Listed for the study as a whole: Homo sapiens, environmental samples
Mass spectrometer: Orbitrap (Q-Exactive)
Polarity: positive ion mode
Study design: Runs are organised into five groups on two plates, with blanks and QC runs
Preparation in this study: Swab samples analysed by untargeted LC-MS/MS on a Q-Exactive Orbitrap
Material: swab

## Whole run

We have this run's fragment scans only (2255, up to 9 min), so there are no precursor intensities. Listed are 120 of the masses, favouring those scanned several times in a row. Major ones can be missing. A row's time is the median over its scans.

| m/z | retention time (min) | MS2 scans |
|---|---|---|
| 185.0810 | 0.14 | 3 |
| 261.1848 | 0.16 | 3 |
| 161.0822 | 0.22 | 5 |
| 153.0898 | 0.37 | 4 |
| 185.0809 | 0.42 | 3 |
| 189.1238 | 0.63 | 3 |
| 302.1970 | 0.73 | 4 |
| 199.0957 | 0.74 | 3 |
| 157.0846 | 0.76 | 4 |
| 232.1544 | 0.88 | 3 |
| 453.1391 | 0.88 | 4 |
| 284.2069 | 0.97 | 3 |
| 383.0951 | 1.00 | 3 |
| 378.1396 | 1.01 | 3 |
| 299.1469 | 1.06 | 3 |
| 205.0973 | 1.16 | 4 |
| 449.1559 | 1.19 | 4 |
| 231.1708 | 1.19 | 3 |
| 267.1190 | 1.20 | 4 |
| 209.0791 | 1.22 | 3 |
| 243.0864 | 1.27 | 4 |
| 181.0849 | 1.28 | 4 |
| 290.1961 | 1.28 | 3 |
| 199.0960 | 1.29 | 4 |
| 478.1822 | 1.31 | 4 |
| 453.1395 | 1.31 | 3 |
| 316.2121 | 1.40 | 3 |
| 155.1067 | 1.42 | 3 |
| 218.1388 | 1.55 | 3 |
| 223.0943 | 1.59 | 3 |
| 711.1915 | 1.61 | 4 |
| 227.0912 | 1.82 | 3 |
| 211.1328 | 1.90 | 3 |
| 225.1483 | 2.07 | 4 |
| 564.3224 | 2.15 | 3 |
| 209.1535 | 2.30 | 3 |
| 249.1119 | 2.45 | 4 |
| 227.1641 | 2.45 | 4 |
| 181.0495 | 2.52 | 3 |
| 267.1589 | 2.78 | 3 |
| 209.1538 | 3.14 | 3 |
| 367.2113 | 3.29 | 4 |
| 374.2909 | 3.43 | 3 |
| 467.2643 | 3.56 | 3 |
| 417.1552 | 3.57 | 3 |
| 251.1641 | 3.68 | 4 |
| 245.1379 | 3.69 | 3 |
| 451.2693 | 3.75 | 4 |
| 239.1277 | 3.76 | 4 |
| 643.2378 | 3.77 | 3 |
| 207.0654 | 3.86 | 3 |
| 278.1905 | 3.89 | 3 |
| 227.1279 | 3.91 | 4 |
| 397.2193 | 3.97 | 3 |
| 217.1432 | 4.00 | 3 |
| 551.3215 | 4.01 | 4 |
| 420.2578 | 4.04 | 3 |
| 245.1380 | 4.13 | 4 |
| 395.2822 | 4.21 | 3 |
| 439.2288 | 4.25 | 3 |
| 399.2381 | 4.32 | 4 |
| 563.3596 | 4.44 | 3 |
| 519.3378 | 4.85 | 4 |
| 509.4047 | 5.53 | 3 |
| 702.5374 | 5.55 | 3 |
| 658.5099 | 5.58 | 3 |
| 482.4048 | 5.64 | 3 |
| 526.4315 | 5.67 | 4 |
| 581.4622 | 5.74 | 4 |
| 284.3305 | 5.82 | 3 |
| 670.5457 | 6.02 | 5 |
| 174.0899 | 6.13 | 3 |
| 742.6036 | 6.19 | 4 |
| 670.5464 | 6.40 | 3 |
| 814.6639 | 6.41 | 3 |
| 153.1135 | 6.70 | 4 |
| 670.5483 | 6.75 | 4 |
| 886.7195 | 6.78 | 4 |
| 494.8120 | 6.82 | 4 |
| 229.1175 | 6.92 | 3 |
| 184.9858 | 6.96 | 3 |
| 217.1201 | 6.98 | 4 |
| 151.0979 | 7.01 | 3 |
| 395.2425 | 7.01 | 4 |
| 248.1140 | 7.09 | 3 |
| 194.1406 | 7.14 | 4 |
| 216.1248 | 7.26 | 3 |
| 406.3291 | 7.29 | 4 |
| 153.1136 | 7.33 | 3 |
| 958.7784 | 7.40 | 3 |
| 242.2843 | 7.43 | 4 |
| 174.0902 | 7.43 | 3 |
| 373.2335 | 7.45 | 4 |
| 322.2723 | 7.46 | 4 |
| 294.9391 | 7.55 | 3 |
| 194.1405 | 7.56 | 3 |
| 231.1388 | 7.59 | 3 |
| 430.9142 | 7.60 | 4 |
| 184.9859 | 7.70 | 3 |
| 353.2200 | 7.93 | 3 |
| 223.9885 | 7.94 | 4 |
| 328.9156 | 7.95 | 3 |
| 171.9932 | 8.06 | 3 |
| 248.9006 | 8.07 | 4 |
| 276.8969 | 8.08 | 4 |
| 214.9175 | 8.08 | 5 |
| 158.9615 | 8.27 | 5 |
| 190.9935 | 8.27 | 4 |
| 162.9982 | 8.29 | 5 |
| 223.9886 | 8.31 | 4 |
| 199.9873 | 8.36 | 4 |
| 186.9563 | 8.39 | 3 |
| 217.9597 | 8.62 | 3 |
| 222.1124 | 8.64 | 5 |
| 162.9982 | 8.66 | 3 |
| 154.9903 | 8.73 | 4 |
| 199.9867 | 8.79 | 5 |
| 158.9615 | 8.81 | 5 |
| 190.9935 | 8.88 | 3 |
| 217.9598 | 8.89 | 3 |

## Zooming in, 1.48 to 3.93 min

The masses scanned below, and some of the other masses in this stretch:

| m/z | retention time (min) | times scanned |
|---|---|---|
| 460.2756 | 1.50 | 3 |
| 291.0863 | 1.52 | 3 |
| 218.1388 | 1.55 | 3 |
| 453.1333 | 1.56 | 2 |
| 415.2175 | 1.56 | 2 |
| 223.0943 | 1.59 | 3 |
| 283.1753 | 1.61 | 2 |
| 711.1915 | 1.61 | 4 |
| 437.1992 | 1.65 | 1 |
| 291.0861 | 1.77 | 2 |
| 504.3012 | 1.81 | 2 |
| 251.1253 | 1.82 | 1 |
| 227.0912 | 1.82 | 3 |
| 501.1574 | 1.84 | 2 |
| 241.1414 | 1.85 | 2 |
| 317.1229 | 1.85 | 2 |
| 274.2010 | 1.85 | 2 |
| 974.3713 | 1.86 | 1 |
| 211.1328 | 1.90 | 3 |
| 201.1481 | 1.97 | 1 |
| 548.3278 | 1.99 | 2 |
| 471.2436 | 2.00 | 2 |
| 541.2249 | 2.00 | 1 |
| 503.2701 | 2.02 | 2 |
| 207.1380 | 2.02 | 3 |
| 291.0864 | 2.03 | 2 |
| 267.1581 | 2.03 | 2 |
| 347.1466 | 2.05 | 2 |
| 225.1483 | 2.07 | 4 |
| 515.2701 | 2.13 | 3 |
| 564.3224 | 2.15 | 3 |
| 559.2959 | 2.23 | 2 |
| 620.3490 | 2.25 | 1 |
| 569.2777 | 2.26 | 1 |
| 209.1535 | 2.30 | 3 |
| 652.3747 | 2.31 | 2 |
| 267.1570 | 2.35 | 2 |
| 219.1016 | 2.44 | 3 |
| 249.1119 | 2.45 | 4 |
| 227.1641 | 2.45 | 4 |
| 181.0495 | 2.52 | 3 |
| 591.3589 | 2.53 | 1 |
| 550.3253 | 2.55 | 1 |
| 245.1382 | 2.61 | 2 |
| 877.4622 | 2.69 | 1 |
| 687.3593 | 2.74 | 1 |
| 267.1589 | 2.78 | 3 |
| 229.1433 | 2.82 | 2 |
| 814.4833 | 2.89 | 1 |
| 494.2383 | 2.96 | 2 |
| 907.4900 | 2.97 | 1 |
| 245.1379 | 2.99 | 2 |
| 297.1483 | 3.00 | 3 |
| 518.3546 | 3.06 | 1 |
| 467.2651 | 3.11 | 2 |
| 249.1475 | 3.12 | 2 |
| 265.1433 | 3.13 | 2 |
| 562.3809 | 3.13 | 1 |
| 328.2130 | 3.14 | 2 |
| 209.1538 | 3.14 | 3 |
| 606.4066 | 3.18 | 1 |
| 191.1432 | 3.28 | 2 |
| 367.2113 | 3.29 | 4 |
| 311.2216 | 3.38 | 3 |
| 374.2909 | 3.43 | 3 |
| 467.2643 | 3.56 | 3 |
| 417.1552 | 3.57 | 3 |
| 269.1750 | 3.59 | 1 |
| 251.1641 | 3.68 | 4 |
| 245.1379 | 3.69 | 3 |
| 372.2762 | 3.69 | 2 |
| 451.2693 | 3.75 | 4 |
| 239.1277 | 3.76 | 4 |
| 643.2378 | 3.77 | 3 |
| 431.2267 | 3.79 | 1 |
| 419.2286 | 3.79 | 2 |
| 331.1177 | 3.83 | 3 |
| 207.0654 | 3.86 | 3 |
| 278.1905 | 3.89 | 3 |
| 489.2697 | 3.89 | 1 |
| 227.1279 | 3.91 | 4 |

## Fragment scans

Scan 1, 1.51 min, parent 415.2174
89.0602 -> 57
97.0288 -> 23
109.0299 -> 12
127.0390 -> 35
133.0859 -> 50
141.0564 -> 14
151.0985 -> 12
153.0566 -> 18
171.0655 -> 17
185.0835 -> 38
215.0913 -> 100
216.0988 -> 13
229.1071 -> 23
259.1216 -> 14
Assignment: Ion C17H35O11+, likely [M+H]+ of C17H34O11; structure open. Confidence 0.93. Class: Organooxygen compounds.

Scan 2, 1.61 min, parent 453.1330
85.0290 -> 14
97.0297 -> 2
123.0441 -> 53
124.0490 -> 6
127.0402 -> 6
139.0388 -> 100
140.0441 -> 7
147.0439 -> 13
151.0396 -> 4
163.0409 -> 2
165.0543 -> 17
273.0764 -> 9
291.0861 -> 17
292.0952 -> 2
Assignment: Fragments with one fitting formula: 139.0388 C7H7O3+, 123.0441 C7H7O2+, 85.0290 C4H5O2+. No confident formula. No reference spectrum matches.

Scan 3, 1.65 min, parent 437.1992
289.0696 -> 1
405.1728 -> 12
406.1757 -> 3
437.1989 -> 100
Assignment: Neutral losses: CH4O to 405.1728. Ion C17H34NaO11+, likely [M+Na]+ of C17H34O11; structure open. This ion alone may not settle the call. Confidence 0.87.

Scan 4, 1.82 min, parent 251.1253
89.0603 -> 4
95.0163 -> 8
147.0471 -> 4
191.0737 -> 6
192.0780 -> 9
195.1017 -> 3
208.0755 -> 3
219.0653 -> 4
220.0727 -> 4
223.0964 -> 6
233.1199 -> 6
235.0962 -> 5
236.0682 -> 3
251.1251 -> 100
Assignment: Peaks explained: 195.1017 C11H15O3+, 89.0603 C4H9O2+. Ion C12H20NaO4+, likely [M+Na]+ of C12H20O4; structure open.

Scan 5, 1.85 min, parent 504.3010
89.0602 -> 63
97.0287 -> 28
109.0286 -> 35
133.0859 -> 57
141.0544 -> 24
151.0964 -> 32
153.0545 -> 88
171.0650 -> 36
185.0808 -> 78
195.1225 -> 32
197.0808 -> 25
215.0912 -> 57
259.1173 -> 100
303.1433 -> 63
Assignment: Peaks explained: 259.1173 C12H19O6+, 215.0912 C10H15O5+, 185.0808 C9H13O4+, 153.0545 C8H9O3+, 133.0859 C6H13O3+, 89.0602 C4H9O2+. Ion C21H46NO12+, likely [M+NH4]+ of C21H42O12; structure open. Confidence 0.77.

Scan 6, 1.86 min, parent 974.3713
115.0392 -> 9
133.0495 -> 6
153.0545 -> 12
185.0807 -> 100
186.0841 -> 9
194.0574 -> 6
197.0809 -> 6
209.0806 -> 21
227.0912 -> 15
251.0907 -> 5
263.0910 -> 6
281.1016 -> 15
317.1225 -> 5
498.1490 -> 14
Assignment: Ion formula probably C40H64NO26+. Confidence 0.67.

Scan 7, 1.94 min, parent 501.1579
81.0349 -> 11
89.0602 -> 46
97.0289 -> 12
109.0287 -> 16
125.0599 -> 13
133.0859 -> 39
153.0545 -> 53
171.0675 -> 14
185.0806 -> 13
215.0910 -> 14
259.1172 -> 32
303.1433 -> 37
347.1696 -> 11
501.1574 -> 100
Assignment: [M+Na]+ of C20H30O13; a weak lead is Kelampayoside A, COc1cc(OC2OC(COC3OCC(O)(CO)C3O)C(O)C(O)C2O)cc(OC)c1OC or something close to it. A better scan would help confirm this. Confidence 0.57.
Ranked candidates for C20H30O13 [M+Na]+:
  0.09 Kelampayoside A, COc1cc(OC2OC(COC3OCC(O)(CO)C3O)C(O)C(O)C2O)cc(OC)c1OC
  0.05 COc1cc(OC2OC(COC3OCC(O)C(O)C3O)C(O)C(O)C2O)cc(OC)c1OC
  0.86 none of these

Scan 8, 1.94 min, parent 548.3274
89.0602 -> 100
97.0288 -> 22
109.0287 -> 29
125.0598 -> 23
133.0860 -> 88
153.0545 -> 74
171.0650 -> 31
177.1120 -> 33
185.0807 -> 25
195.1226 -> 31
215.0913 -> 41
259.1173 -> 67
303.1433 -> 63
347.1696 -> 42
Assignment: Ion C23H50NO13+, likely [M+NH4]+ of C23H46O13; structure open. Confidence 0.77.

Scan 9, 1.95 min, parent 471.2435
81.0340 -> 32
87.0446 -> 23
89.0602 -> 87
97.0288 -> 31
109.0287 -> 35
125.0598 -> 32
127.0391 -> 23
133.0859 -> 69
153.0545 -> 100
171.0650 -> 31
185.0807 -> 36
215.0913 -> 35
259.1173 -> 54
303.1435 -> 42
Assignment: Ion C20H39O12+, likely [M+H]+ of C20H38O12; structure open. Confidence 0.77.

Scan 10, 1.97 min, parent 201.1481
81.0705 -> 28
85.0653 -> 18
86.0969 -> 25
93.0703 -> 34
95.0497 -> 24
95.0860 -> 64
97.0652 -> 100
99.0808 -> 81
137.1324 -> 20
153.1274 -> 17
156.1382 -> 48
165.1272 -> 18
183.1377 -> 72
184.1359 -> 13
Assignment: Neutral losses: H2O to 183.1377, 2 H2O to 165.1272, CH2O2 + H2O to 137.1324. Fragments with one fitting formula: 156.1382 C9H18NO+, 99.0808 C6H11O+, 97.0652 C6H9O+, 95.0860 C7H11+, 81.0705 C6H9+. No confident formula. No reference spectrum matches.

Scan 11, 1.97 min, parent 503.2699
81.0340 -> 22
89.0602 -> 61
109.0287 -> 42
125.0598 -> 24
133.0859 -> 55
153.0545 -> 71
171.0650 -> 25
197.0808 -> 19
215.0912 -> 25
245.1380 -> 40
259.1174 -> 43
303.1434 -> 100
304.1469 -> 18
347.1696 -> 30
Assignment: Fragments with one fitting formula: 153.0545 C8H9O3+, 133.0859 C6H13O3+, 125.0598 C7H9O2+, 109.0287 C6H5O2+, 89.0602 C4H9O2+. No confident formula. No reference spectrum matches.

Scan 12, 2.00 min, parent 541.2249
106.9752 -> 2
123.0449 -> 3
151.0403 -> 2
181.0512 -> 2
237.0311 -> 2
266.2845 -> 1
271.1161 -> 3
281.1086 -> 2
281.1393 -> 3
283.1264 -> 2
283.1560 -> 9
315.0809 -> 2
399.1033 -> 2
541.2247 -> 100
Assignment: Ion formula probably C21H42KO13+. This ion alone may not settle the call.

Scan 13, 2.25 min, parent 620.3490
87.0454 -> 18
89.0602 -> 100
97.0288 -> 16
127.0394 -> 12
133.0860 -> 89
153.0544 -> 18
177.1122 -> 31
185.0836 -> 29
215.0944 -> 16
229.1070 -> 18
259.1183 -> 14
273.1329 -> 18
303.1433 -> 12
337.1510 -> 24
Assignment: Ion formula probably C26H54NO15+. The call may need more than this one scan. Confidence 0.54.

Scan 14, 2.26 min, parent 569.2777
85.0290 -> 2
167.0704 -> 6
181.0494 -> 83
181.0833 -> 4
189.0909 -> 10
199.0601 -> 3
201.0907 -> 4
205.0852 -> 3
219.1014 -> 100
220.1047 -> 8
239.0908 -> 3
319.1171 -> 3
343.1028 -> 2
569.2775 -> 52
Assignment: Ion C23H46NaO14+, likely [M+Na]+ of C23H46O14; structure open. This ion alone may not settle the call. Confidence 0.72.

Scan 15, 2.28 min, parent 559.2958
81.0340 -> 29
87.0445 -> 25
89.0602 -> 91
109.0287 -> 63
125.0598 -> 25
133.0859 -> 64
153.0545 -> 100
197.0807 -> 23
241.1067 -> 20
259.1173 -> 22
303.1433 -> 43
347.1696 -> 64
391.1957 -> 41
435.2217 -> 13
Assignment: Fragments with one fitting formula: 153.0545 C8H9O3+, 133.0859 C6H13O3+, 109.0287 C6H5O2+, 89.0602 C4H9O2+, 81.0340 C5H5O+. No confident formula. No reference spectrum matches.

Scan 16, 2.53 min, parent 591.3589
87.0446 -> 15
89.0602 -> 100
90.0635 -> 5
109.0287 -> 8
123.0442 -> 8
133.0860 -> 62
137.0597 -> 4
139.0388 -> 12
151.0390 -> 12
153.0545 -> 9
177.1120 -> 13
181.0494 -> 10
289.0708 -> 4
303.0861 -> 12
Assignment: Likely HO-PEG13-OH, OCCOCCOCCOCCOCCOCCOCCOCCOCCOCCOCCOCCOCCO (C26H54O14, [M+H]+). Confidence 0.90. Class: Organooxygen compounds.
Ranked candidates for C26H54O14 [M+H]+:
  0.90 HO-PEG13-OH, OCCOCCOCCOCCOCCOCCOCCOCCOCCOCCOCCOCCOCCO
  0.10 none of these

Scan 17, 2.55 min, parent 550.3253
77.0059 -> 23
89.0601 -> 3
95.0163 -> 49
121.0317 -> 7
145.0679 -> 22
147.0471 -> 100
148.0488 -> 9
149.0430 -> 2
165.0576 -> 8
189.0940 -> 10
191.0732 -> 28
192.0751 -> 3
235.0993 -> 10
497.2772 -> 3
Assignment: Ion formula probably C23H50NO13+. The selected precursor is its M+2 isotope peak.

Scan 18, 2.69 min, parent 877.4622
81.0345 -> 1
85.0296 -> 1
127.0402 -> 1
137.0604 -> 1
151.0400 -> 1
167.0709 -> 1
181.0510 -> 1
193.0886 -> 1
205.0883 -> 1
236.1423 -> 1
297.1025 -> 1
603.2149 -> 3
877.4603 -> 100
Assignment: Fragments with one fitting formula: 167.0709 C9H11O3+, 137.0604 C8H9O2+. No confident formula. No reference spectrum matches.

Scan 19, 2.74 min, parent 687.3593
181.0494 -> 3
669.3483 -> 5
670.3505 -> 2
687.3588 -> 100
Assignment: Neutral losses: H2O to 669.3483. Ion formula probably C29H60KO15+. This ion alone may not settle the call. Confidence 0.62.

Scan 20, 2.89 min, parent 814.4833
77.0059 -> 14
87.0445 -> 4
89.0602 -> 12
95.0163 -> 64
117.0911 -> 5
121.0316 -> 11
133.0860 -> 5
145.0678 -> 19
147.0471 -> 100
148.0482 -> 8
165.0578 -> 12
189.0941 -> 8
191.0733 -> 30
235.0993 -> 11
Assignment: Fragments with one fitting formula: 133.0860 C6H13O3+, 117.0911 C6H13O2+, 89.0602 C4H9O2+. No confident formula. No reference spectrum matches.

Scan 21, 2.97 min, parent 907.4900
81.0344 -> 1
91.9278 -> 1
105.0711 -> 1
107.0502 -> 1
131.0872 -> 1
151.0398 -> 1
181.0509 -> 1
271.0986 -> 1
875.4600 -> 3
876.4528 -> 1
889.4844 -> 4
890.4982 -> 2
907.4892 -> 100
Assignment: Ion formula probably C39H80KO20+. This ion alone may not settle the call.

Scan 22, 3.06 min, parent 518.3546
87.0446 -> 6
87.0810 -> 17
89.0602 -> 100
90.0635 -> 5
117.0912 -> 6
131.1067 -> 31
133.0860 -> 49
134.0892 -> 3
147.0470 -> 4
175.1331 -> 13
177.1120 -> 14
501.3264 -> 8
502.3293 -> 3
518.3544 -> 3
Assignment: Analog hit: dodecaethylene glycol | OCCOCCOCCOCCOCCOCCOCCOCCOCCOCCOCCOCCO | [M+NH4]+ | delta -46.0055 | -CH2O2. Likely C23H48O11, observed as [M+NH4]+. The link is tentative.

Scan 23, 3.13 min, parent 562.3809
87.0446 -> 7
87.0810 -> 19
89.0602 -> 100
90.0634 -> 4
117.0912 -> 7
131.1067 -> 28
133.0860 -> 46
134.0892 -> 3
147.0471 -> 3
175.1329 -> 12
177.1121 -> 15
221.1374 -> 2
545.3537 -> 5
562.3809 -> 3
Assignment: Ion C25H56NO12+, likely [M+NH4]+ of C25H52O12; structure open. Confidence 0.99. Class: Organooxygen compounds.
Ranked candidates for C25H52O12 [M+NH4]+:
  0.43 CCCOCCOCCOCCOCCOCCOCCOCCOCCOCCOCCOCCO
  0.24 CC(C)OCCOCCOCCOCCOCCOCCOCCOCCOCCOCCOCCO
  0.33 none of these

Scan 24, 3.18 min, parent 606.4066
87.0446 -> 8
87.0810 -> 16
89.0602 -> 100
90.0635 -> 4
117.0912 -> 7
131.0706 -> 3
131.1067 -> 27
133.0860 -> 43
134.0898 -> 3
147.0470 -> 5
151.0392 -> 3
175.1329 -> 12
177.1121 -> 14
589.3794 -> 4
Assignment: Ion C27H60NO13+, likely [M+NH4]+ of C27H56O13; structure open. Confidence 0.99. Class: Organooxygen compounds.
Ranked candidates for C27H56O13 [M+NH4]+:
  0.28 CCCOCCOCCOCCOCCOCCOCCOCCOCCOCCOCCOCCOCCO
  0.24 CC(C)OCCOCCOCCOCCOCCOCCOCCOCCOCCOCCOCCOCCO
  0.48 none of these

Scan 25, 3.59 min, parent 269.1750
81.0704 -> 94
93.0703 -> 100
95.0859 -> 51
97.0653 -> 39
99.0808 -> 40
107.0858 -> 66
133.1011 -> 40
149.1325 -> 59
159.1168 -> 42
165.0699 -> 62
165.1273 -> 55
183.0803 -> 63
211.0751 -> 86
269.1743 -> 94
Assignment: Assigned product ions: 107.0858 C8H11+, 93.0703 C7H9+, 81.0704 C6H9+. The ion is C15H25O4+. Confidence 1.00.

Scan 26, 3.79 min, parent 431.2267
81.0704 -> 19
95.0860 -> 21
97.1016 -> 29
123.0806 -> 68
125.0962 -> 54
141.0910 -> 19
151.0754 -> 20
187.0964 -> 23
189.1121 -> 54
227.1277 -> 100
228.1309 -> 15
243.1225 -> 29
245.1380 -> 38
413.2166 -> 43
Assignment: The ion is C21H35O9+. Confidence 0.96.

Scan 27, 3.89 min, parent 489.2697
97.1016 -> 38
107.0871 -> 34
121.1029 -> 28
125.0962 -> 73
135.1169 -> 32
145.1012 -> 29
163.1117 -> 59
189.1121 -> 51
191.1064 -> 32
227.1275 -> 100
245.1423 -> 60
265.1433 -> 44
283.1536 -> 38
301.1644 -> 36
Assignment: Fragments: 227.1275 C12H19O4+, 189.1121 C9H17O4+, 163.1117 C11H15O+, 125.0962 C8H13O+. The ion is C24H41O10+. Confidence 0.98.

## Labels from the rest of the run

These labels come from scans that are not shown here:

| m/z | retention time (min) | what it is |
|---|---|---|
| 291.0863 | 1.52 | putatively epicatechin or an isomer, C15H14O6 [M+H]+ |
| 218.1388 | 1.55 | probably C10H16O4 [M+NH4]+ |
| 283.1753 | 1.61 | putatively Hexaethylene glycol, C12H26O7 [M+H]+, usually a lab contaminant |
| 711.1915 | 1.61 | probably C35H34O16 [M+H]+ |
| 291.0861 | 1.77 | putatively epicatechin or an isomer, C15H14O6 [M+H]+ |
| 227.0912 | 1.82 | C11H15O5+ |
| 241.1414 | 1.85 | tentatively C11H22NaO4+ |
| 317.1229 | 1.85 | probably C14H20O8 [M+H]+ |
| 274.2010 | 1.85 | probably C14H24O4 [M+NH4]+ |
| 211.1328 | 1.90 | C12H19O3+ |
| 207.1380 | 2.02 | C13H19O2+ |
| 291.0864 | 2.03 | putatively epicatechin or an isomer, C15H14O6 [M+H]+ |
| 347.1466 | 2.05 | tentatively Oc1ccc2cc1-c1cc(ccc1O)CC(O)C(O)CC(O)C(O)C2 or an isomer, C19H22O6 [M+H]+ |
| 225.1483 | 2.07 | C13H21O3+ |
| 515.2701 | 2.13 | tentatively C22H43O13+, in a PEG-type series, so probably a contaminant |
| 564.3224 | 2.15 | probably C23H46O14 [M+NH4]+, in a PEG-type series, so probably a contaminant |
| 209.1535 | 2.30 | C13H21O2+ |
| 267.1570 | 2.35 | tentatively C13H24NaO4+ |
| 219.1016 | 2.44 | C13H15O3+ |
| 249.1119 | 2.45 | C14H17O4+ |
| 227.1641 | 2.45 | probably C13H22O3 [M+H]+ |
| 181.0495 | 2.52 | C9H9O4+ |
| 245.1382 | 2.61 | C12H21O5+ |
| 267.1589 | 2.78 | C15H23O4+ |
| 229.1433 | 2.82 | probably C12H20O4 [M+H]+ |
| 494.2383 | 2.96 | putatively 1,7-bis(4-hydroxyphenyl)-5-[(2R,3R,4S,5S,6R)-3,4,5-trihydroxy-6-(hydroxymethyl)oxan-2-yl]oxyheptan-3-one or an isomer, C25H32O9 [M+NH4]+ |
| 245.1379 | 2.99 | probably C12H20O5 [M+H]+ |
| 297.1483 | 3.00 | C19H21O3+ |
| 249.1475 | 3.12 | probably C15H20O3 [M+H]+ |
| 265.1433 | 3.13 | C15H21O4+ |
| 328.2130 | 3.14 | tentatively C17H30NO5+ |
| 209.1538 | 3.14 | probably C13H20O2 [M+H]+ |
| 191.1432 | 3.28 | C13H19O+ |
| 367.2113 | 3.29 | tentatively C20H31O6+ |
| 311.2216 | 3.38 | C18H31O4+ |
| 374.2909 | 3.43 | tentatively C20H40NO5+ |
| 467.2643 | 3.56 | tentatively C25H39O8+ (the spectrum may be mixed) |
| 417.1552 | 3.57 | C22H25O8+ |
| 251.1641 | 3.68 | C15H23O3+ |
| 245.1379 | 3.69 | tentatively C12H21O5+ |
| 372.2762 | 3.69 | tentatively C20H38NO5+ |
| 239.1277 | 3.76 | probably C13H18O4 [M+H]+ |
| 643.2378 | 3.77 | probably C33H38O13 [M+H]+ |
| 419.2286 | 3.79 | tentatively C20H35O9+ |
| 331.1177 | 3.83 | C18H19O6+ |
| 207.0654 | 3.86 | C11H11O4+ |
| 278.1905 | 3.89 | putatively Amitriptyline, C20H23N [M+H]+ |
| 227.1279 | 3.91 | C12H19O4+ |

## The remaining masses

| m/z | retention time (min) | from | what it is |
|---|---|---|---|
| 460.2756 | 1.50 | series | likely an ethoxylated polymer, one of a series with steps of C2H4O |
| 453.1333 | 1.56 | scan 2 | unlabelled |
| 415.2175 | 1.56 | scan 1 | probably C17H34O11 [M+H]+, in a PEG-type series, so probably a contaminant |
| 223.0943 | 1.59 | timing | probably [M+Na]+ of the molecule that gives 218.1388 (C10H16O4) |
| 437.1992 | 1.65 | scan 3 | probably C17H34O11 [M+Na]+ |
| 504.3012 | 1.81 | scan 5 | probably C21H42O12 [M+NH4]+, in a PEG-type series, so probably a contaminant |
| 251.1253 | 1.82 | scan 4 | probably C12H20O4 [M+Na]+ |
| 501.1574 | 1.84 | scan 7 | tentatively Kelampayoside A or an isomer, C20H30O13 [M+Na]+ |
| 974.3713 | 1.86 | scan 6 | tentatively C40H64NO26+ |
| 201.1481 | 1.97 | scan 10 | unlabelled |
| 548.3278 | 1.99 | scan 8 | probably C23H46O13 [M+NH4]+, in a PEG-type series, so probably a contaminant |
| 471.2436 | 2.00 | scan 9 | probably C20H38O12 [M+H]+, in a PEG-type series, so probably a contaminant |
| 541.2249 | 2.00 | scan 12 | tentatively C21H42KO13+ |
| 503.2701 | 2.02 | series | likely an ethoxylated polymer, one of a series with steps of C2H4O |
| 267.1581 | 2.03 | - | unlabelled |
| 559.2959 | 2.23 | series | likely an ethoxylated polymer, one of a series with steps of C2H4O |
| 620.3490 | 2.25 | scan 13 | tentatively C26H54NO15+ |
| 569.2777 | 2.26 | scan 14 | probably C23H46O14 [M+Na]+ |
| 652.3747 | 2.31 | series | likely an ethoxylated polymer, one of a series with steps of C2H4O |
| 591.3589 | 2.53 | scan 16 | likely HO-PEG13-OH, C26H54O14 [M+H]+, usually a lab contaminant |
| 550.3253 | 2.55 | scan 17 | perhaps an isotope peak of C23H50NO13+, in a PEG-type series, so probably a contaminant |
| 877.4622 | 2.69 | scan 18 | unlabelled |
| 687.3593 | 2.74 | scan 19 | tentatively C29H60KO15+, in a PEG-type series, so probably a contaminant |
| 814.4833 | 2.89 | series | likely an ethoxylated polymer, one of a series with steps of C2H4O |
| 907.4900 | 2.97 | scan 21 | tentatively C39H80KO20+, in a PEG-type series, so probably a contaminant |
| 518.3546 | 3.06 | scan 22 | probably C23H48O11 [M+NH4]+, in a PEG-type series, so probably a contaminant |
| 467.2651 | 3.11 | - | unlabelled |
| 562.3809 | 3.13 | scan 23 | probably C25H52O12 [M+NH4]+, in a PEG-type series, so probably a contaminant |
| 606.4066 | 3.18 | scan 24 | probably C27H56O13 [M+NH4]+, in a PEG-type series, so probably a contaminant |
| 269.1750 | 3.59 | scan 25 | C15H25O4+ |
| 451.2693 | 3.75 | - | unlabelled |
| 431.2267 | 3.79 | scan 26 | C21H35O9+ |
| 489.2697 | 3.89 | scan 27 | C24H41O10+ |

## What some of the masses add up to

- At 1.55 min, 2 masses probably come from one molecule, C10H16O4: 218.1388 [M+NH4]+ and 223.0943 [M+Na]+.